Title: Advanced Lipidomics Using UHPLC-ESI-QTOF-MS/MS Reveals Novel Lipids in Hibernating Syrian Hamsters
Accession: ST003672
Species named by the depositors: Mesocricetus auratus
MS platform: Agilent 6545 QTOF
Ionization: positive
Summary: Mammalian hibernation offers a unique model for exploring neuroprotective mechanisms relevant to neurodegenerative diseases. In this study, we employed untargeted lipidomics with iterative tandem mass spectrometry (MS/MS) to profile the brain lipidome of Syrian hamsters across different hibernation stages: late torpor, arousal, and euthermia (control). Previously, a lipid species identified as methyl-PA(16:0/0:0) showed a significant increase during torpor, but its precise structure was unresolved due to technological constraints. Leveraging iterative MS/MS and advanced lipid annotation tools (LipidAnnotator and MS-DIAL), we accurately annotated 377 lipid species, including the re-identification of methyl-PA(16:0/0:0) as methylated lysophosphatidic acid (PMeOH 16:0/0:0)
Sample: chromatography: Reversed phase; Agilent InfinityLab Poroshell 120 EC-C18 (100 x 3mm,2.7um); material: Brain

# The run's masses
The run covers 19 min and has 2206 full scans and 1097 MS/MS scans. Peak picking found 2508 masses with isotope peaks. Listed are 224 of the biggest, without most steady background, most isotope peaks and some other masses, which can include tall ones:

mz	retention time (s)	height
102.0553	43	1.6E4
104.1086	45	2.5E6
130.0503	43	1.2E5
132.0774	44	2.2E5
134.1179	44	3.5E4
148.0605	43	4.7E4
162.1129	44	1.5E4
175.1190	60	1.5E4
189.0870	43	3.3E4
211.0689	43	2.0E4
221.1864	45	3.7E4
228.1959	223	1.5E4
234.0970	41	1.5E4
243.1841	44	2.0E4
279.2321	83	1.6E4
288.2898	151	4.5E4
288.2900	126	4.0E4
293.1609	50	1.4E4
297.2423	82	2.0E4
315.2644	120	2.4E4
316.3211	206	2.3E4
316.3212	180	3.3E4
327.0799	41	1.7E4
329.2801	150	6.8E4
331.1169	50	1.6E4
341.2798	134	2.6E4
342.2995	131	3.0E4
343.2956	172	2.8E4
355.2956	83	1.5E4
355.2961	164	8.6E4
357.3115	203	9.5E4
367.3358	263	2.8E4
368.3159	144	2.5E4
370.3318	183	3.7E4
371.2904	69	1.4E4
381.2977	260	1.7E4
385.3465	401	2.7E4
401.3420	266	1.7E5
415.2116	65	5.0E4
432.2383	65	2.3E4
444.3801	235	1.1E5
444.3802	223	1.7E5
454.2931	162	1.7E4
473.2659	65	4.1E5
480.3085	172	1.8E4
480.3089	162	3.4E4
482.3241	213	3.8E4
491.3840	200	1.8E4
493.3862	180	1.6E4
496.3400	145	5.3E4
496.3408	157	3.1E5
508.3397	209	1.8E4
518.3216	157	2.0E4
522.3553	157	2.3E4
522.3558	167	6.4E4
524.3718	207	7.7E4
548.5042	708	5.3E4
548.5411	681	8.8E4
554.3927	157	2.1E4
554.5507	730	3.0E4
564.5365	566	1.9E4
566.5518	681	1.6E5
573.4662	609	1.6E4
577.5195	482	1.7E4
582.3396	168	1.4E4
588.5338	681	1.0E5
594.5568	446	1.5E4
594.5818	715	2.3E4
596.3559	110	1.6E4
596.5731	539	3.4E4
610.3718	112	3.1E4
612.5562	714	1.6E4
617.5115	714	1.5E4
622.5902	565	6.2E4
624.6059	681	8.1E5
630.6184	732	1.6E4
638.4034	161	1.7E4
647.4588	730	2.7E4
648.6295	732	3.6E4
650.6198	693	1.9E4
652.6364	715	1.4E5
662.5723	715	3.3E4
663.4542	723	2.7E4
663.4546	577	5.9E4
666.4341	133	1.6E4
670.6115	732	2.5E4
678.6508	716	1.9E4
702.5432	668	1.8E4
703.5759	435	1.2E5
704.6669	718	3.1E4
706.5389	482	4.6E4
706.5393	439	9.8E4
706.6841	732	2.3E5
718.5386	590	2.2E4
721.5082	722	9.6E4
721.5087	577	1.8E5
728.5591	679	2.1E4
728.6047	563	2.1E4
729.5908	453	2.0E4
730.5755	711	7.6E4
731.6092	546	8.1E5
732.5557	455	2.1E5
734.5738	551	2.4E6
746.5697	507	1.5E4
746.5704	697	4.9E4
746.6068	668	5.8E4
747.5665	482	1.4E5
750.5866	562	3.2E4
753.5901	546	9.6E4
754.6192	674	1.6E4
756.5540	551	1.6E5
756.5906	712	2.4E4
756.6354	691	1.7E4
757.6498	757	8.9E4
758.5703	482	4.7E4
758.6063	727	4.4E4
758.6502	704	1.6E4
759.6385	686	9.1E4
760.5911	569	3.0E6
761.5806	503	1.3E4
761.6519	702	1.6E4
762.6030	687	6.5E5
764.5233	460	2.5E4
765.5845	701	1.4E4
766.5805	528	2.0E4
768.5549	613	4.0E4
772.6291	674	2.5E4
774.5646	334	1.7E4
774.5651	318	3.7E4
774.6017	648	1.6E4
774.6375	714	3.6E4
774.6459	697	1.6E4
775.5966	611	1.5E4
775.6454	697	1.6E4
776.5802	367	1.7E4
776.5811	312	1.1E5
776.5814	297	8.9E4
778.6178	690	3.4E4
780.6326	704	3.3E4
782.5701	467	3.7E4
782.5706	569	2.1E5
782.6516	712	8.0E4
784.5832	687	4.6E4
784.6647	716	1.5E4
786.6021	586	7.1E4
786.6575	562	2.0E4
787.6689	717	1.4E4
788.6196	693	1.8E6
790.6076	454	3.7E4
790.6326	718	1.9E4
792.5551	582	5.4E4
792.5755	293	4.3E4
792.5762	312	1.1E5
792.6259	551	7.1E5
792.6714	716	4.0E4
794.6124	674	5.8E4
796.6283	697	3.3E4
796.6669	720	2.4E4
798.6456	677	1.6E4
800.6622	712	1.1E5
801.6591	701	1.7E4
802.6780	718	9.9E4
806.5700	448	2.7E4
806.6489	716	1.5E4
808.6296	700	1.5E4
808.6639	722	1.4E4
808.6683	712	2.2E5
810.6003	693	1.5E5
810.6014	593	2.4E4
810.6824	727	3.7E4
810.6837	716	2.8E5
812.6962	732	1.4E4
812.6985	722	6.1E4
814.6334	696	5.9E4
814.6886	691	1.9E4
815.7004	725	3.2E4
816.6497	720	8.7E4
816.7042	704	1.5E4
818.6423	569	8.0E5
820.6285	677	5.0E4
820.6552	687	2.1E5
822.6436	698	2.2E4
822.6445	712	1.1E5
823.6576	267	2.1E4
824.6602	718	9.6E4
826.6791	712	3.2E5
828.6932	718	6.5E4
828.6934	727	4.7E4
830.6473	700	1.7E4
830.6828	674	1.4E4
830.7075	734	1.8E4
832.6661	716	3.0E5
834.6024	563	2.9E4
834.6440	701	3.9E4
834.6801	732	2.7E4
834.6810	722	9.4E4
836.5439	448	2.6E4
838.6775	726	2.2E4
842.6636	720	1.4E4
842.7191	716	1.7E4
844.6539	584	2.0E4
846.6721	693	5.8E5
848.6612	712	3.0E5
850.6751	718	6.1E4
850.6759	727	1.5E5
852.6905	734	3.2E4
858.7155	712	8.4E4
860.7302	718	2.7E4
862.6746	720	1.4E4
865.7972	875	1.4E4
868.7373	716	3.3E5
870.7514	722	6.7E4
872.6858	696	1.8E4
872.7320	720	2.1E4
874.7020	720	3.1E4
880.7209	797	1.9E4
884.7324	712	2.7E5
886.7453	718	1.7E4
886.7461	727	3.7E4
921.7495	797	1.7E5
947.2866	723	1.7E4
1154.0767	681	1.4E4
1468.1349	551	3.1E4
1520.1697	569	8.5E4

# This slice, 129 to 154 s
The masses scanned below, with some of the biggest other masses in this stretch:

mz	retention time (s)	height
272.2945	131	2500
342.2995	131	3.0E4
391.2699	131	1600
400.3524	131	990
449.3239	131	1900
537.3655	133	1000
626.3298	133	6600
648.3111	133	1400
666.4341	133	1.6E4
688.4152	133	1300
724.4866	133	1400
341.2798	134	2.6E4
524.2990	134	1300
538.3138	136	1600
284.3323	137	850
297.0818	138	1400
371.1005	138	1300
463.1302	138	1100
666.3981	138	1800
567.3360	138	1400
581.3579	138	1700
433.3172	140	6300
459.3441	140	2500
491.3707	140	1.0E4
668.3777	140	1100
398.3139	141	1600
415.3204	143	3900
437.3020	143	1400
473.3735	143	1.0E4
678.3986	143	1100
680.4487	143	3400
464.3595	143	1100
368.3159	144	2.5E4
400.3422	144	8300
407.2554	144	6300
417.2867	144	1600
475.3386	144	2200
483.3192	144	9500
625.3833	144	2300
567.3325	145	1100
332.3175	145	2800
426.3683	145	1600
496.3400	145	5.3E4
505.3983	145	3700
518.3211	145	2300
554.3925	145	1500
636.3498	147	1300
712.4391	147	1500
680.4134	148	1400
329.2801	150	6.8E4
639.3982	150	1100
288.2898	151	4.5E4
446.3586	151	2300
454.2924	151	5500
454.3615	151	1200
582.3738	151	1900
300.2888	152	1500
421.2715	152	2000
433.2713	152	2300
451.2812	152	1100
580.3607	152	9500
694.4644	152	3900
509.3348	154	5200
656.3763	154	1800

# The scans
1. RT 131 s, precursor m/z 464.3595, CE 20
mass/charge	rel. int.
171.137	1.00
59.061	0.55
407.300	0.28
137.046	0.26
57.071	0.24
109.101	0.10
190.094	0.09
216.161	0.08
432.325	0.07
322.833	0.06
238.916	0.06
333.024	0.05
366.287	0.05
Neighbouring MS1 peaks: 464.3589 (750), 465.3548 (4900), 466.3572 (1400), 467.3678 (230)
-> Low-mass fragments fit 59.061 C2H7N2+, 57.071 C4H9+. Formula candidates: C25H46N5O3+, score 0.11. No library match.

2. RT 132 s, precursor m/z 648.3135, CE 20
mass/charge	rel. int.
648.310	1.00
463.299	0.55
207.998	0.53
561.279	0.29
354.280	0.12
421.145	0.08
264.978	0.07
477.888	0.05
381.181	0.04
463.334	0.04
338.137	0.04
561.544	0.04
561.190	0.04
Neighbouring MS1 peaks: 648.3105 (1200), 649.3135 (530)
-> Ion formula probably C28H52NNaO12P+. This ion alone may not settle the call.
Annotated peaks: 207.998 C3H8NNaO6P+; 381.181 C18H31NaO5P+; 421.145 C14H30O12P+; 648.310 precursor

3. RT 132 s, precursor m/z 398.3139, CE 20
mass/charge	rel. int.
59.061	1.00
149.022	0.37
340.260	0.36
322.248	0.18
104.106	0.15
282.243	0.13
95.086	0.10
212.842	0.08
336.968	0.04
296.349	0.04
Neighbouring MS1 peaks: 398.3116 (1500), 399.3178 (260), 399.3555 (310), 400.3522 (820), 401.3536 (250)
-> Low-mass fragments fit 104.106 C5H14NO+, 59.061 C2H7N2+. Often a marker: 104.106 (choline); isomers are possible. No confident formula. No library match.

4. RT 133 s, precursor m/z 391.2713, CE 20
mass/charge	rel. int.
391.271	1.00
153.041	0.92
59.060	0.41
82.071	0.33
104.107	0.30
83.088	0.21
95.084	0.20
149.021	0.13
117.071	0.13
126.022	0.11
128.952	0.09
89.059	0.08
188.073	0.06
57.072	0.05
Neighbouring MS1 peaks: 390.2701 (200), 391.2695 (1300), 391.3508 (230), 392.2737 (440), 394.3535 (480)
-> Low-mass fragments fit 104.107 C5H14NO+, 89.059 C4H9O2+, 59.060 C2H7N2+. Often a marker: 104.107 (choline); isomers are possible. No confident formula. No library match.

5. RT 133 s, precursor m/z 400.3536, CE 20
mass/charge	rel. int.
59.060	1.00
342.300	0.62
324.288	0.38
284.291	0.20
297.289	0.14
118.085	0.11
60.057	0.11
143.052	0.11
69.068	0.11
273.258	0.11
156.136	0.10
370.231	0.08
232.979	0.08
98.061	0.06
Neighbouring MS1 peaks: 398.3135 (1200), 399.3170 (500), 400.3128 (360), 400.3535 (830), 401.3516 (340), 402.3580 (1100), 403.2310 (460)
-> Low-mass fragments fit 118.085 C5H12NO2+, 59.060 C2H7N2+. No confident formula. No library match.

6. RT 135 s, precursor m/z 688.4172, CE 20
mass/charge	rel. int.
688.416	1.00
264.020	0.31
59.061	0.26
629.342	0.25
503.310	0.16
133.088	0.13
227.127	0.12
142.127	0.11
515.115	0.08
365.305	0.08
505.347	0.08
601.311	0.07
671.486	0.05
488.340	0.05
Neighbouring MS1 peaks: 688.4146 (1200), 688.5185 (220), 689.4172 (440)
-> Ion formula probably C33H64NNaO10P+.
Annotated peaks: 601.311 C28H51NaO10P+ (loss of C5H13N); 629.342 C30H55NaO10P+ (loss of C3H9N); 688.416 precursor

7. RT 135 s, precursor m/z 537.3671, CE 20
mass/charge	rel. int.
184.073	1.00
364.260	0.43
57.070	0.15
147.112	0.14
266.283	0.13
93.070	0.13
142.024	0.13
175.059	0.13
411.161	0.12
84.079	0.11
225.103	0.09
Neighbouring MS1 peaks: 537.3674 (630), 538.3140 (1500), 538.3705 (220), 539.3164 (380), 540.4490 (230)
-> Low-mass fragments fit 84.079 C5H10N+, 57.070 C4H9+. Formula candidates: C26H54N2O7P+, score 0.15. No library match.

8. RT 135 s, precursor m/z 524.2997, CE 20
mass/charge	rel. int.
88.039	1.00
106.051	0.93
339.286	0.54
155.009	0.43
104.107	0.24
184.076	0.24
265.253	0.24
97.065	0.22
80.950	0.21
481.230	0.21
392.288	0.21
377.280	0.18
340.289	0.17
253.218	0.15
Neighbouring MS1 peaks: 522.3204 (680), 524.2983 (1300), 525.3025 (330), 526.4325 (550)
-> Likely the lipid LPS 18:1 (C24H46NO9P, [M+H]+).
Annotated peaks: 88.039 C3H6NO2+; 97.065 C6H9O+; 104.107 C5H14NO+; 106.051 C3H8NO3+; 155.009 C3H8O5P+; 184.076 C12H10NO+; 253.218 C16H29O2+; 265.253 C18H33O+; 339.286 C21H39O3+ (loss of C3H8NO6P); 377.280 C20H42O4P+ (loss of C4H5NO5); 392.288 C20H43NO4P+ (loss of C4H4O5)

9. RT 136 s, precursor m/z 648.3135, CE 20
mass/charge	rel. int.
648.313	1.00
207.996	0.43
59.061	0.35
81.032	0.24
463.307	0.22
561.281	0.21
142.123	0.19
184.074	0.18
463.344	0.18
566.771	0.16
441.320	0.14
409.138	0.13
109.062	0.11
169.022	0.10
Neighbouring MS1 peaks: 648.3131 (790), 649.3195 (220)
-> Low-mass fragments fit 169.022 C6H5N2O4+, 59.061 C2H7N2+. No confident formula. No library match.

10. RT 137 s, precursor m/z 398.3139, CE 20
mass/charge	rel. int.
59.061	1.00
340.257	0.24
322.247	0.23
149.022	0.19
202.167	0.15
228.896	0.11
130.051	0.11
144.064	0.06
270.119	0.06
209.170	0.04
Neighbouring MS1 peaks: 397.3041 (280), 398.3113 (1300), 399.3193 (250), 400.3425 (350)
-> Low-mass fragments fit 59.061 C2H7N2+. Formula candidates: C20H40N5O3+, score 0.41. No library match.

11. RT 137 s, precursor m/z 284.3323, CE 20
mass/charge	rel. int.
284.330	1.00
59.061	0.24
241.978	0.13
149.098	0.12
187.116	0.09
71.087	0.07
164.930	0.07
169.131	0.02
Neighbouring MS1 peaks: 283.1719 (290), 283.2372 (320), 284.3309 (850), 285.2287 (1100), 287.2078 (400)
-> Low-mass fragments fit 71.087 C5H11+, 59.061 C2H7N2+. No confident formula. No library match.

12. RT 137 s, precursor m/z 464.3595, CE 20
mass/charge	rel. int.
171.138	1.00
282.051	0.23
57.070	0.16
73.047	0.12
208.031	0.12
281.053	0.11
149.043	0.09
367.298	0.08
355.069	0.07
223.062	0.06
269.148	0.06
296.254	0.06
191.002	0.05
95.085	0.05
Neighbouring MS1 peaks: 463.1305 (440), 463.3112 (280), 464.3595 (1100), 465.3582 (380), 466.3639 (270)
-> [M+NH4]+ of C24H46O7; a weak lead is Tetraethylene glycol di(2-ethylhexanoate), CCCCC(CC)C(=O)OCCOCCOCCOCCOC(=O)C(CC)CCCC or something close to it.
Annotated peaks: 57.070 C4H9+; 95.085 C7H11+; 149.043 C5H9O5+; 171.138 C10H19O2+
Chance of each structure for C24H46O7 [M+NH4]+: Tetraethylene glycol di(2-ethylhexanoate), CCCCC(CC)C(=O)OCCOCCOCCOCCOC(=O)C(CC)CCCC 0.40; not listed 0.60

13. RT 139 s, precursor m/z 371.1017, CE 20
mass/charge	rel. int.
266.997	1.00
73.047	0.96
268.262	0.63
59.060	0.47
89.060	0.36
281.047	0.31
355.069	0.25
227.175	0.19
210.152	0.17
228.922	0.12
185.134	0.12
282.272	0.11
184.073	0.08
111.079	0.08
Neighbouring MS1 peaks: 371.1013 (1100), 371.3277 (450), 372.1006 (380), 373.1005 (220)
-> Low-mass fragments fit 89.060 C4H9O2+, 59.060 C2H7N2+. Often a marker: 89.060 (polyethylene glycol unit); isomers are possible. No confident formula. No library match.

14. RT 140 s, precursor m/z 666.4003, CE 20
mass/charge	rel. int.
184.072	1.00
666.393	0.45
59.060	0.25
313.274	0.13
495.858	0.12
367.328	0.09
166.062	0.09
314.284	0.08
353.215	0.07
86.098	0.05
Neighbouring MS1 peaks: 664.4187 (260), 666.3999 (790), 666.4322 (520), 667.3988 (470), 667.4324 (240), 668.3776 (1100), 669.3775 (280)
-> Low-mass fragments fit 86.098 C5H12N+, 59.060 C2H7N2+. No confident formula. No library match.

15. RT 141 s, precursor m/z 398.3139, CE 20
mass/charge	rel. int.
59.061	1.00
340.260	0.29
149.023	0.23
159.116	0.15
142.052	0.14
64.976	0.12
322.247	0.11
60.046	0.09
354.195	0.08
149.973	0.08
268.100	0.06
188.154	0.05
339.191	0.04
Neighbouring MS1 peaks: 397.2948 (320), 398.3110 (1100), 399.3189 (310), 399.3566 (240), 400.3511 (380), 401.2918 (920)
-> Low-mass fragments fit 60.046 C2H6NO+, 59.061 C2H7N2+. Formula candidates: C20H40N5O3+, score 0.32. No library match.

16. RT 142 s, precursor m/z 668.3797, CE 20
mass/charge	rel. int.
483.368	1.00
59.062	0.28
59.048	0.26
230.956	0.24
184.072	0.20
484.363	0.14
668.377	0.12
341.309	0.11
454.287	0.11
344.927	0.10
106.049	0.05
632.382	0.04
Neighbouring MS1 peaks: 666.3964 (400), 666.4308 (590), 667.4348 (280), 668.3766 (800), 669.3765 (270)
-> Tentatively the lipid PS 25:1;O2 (C31H58NO12P, [M+H]+).
Annotated peaks: 59.048 C3H7O+; 106.049 C3H8NO3+; 184.072 C5H15NO4P+; 454.287 C21H45NO7P+; 483.368 C28H51O6+ (loss of C3H8NO6P); 484.363 C27H50NO6+ (loss of C4H9O6P); 668.377 precursor

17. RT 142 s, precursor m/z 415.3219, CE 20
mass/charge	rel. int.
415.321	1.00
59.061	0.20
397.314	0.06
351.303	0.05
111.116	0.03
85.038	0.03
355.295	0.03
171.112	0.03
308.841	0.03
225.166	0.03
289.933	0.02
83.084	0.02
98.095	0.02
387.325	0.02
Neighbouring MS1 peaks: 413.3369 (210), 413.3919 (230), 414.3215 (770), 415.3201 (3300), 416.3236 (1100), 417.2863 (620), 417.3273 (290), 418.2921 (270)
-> Ion formula probably C27H43O3+. The call may need more than this one scan.

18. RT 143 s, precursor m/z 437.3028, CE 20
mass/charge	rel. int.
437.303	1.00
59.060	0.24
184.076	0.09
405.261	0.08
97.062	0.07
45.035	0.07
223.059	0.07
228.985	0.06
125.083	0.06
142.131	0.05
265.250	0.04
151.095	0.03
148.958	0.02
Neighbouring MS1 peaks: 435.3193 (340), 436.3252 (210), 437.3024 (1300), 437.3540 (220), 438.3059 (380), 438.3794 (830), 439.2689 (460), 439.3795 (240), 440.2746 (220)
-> Low-mass fragments fit 59.060 C2H7N2+, 45.035 C2H5O+. No confident formula. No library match.

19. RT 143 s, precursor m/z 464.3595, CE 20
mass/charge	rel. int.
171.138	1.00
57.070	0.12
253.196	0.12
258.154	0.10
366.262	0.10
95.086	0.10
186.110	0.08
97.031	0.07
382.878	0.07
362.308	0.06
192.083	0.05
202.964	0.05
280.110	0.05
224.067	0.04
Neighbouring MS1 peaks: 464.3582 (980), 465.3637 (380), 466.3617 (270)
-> Tentatively Tetraethylene glycol di(2-ethylhexanoate), CCCCC(CC)C(=O)OCCOCCOCCOCCOC(=O)C(CC)CCCC (C24H46O7, [M+NH4]+). A better scan would help confirm this.
Annotated peaks: 57.070 C4H9+; 95.086 C7H11+; 171.138 C10H19O2+; 186.110 C9H16NO3+; 253.196 C19H25+; 362.308 C23H40NO2+; 366.262 C21H36NO4+
Chance of each structure for C24H46O7 [M+NH4]+: Tetraethylene glycol di(2-ethylhexanoate), CCCCC(CC)C(=O)OCCOCCOCCOCCOC(=O)C(CC)CCCC 0.55; not listed 0.45

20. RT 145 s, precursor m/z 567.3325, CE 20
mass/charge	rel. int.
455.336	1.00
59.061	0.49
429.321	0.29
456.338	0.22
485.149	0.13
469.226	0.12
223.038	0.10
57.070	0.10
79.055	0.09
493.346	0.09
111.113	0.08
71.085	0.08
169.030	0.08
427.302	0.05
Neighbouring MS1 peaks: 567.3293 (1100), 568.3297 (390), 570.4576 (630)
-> Low-mass fragments fit 79.055 C6H7+, 71.085 C5H11+, 59.061 C2H7N2+, 57.070 C4H9+. No confident formula. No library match.

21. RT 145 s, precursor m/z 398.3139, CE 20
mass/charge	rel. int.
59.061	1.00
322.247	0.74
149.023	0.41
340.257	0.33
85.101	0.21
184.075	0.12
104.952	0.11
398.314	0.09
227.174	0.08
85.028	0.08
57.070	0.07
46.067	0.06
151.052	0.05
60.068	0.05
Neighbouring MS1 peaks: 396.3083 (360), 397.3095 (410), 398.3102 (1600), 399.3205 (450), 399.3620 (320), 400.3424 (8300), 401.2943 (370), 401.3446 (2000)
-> Low-mass fragments fit 85.101 C6H13+, 59.061 C2H7N2+, 57.070 C4H9+. No confident formula. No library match.

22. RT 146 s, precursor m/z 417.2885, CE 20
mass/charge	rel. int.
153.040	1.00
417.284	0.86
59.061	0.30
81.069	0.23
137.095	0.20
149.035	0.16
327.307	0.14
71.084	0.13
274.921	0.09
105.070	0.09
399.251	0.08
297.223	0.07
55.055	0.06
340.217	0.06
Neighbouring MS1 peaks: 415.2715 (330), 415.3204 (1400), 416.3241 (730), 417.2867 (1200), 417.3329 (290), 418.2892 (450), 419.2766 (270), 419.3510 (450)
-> Low-mass fragments fit 71.084 C5H11+, 59.061 C2H7N2+, 55.055 C4H7+. Formula candidates: C21H42N2O4P+, score 0.30. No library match.

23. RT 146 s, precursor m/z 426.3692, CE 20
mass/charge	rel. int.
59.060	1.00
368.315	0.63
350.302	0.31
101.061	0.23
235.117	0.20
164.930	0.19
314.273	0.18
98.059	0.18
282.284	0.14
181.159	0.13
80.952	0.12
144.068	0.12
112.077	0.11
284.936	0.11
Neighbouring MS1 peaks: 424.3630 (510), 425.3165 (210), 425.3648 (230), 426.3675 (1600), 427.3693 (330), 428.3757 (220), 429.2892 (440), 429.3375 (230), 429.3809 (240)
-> Low-mass fragments fit 101.061 C5H9O2+, 59.060 C2H7N2+. Formula candidates: C24H48N3O3+, score 0.37. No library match.

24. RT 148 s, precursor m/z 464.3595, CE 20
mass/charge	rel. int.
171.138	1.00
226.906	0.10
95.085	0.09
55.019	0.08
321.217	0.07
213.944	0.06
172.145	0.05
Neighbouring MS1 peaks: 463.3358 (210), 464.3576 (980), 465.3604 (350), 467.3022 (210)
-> Tentatively Tetraethylene glycol di(2-ethylhexanoate), CCCCC(CC)C(=O)OCCOCCOCCOCCOC(=O)C(CC)CCCC (C24H46O7, [M+NH4]+).
Annotated peaks: 55.019 C3H3O+; 95.085 C7H11+; 171.138 C10H19O2+
Chance of each structure for C24H46O7 [M+NH4]+: Tetraethylene glycol di(2-ethylhexanoate), CCCCC(CC)C(=O)OCCOCCOCCOCCOC(=O)C(CC)CCCC 0.56; not listed 0.44

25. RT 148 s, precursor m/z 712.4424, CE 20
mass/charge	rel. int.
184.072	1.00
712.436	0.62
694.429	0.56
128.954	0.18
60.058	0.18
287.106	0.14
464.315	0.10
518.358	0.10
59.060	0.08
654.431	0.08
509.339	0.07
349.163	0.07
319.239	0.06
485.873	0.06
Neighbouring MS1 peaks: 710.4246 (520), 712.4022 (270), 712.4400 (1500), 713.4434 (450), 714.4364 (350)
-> Precursor loses H2O to 694.429. Formula candidates: C41H62NO9+, score 0.73; C42H58N5O5+, score 0.15. The first would be C41H61NO9 as [M+H]+. Under C41H62NO9+: assigned product ions: 694.429 C41H60NO8+, 654.431 C39H60NO7+, 518.358 C34H48NO3+, 464.315 C30H42NO3+, 349.163 C19H25O6+, 319.239 C24H31+, 287.106 C20H15O2+. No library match.

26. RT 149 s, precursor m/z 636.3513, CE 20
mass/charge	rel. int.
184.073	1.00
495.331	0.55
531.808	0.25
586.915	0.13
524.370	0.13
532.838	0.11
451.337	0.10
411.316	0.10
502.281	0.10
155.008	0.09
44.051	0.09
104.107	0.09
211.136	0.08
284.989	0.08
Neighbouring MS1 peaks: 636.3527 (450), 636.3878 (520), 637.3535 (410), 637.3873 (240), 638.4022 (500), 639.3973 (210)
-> Precursor loses C2H8NO4P to 495.331. Low-mass fragments fit 104.107 C5H14NO+, 44.051 C2H6N+. No confident formula. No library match. The spectrum may be mixed.

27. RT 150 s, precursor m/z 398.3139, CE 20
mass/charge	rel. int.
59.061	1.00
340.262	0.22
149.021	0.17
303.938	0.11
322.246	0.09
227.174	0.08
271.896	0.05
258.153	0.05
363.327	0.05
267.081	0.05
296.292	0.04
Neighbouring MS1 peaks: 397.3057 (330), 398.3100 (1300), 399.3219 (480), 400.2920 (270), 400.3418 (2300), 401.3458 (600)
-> Low-mass fragments fit 59.061 C2H7N2+. Formula candidates: C20H40N5O3+, score 0.11. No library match.

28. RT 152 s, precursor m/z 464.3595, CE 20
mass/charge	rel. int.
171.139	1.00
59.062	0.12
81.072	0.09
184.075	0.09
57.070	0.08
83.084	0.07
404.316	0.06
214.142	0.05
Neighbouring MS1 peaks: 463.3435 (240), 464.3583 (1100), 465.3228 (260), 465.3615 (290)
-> Likely Tetraethylene glycol di(2-ethylhexanoate), CCCCC(CC)C(=O)OCCOCCOCCOCCOC(=O)C(CC)CCCC or a close isomer (C24H46O7, [M+NH4]+).
Annotated peaks: 57.070 C4H9+; 83.084 C6H11+; 171.139 C10H19O2+; 214.142 C11H20NO3+
Chance of each structure for C24H46O7 [M+NH4]+: Tetraethylene glycol di(2-ethylhexanoate), CCCCC(CC)C(=O)OCCOCCOCCOCCOC(=O)C(CC)CCCC 0.31; 2-[2-[2-(2-octanoyloxyethoxy)ethoxy]ethoxy]ethyl octanoate, CCCCCCCC(=O)OCCOCCOCCOCCOC(=O)CCCCCCC 0.04; CC(C)CCCCC(=O)OCCOCCOCCOCCOC(=O)CCCCC(C)C 0.03; CCCCCCCC(=O)OCCOCCOCCOCCOC(=O)C(CC)CCCC 0.03; not listed 0.59

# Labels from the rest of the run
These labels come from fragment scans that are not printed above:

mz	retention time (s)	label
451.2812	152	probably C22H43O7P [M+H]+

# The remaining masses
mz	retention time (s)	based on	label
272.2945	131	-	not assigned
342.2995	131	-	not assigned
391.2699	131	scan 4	not assigned
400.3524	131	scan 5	not assigned
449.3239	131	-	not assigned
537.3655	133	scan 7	not assigned
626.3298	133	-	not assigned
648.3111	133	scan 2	tentatively C28H52NNaO12P+
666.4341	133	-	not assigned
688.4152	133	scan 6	tentatively C33H64NNaO10P+
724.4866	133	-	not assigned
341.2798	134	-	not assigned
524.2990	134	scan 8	likely LPS 18:1, C24H46NO9P [M+H]+
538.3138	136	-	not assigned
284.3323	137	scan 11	not assigned
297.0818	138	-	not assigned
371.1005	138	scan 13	not assigned
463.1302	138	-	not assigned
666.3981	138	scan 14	not assigned
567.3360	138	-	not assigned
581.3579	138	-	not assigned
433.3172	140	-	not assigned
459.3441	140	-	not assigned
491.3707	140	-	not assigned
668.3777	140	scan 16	tentatively PS 25:1;O2, C31H58NO12P [M+H]+
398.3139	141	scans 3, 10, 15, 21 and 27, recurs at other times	not assigned (perhaps background, or a peak's tail)
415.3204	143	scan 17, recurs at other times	tentatively C27H43O3+ (perhaps background, or a peak's tail)
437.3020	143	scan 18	not assigned
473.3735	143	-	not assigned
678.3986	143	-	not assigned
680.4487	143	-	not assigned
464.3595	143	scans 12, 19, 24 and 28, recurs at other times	likely Tetraethylene glycol di(2-ethylhexanoate) or an isomer, C24H46O7 [M+NH4]+, usually a lab contaminant (perhaps background, or a peak's tail)
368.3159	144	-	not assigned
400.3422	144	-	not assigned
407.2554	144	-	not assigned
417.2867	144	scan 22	not assigned
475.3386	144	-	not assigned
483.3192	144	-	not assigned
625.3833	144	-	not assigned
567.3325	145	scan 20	not assigned
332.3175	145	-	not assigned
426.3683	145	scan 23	not assigned
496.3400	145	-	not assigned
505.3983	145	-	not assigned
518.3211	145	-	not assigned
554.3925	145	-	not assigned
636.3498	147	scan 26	not assigned
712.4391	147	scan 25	not assigned
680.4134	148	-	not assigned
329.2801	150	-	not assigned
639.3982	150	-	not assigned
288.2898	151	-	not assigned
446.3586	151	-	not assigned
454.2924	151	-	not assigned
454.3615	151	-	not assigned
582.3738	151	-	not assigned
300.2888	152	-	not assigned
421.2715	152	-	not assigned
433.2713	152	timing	probably [M+H-H2O]+ of the molecule that gives 451.2812 (C22H43O7P)
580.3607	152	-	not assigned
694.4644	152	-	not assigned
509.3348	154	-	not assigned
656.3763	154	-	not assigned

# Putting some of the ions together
- At 152 s, 2 masses probably come from one molecule, C22H43O7P: 451.2812 [M+H]+ and 433.2713 [M+H-H2O]+.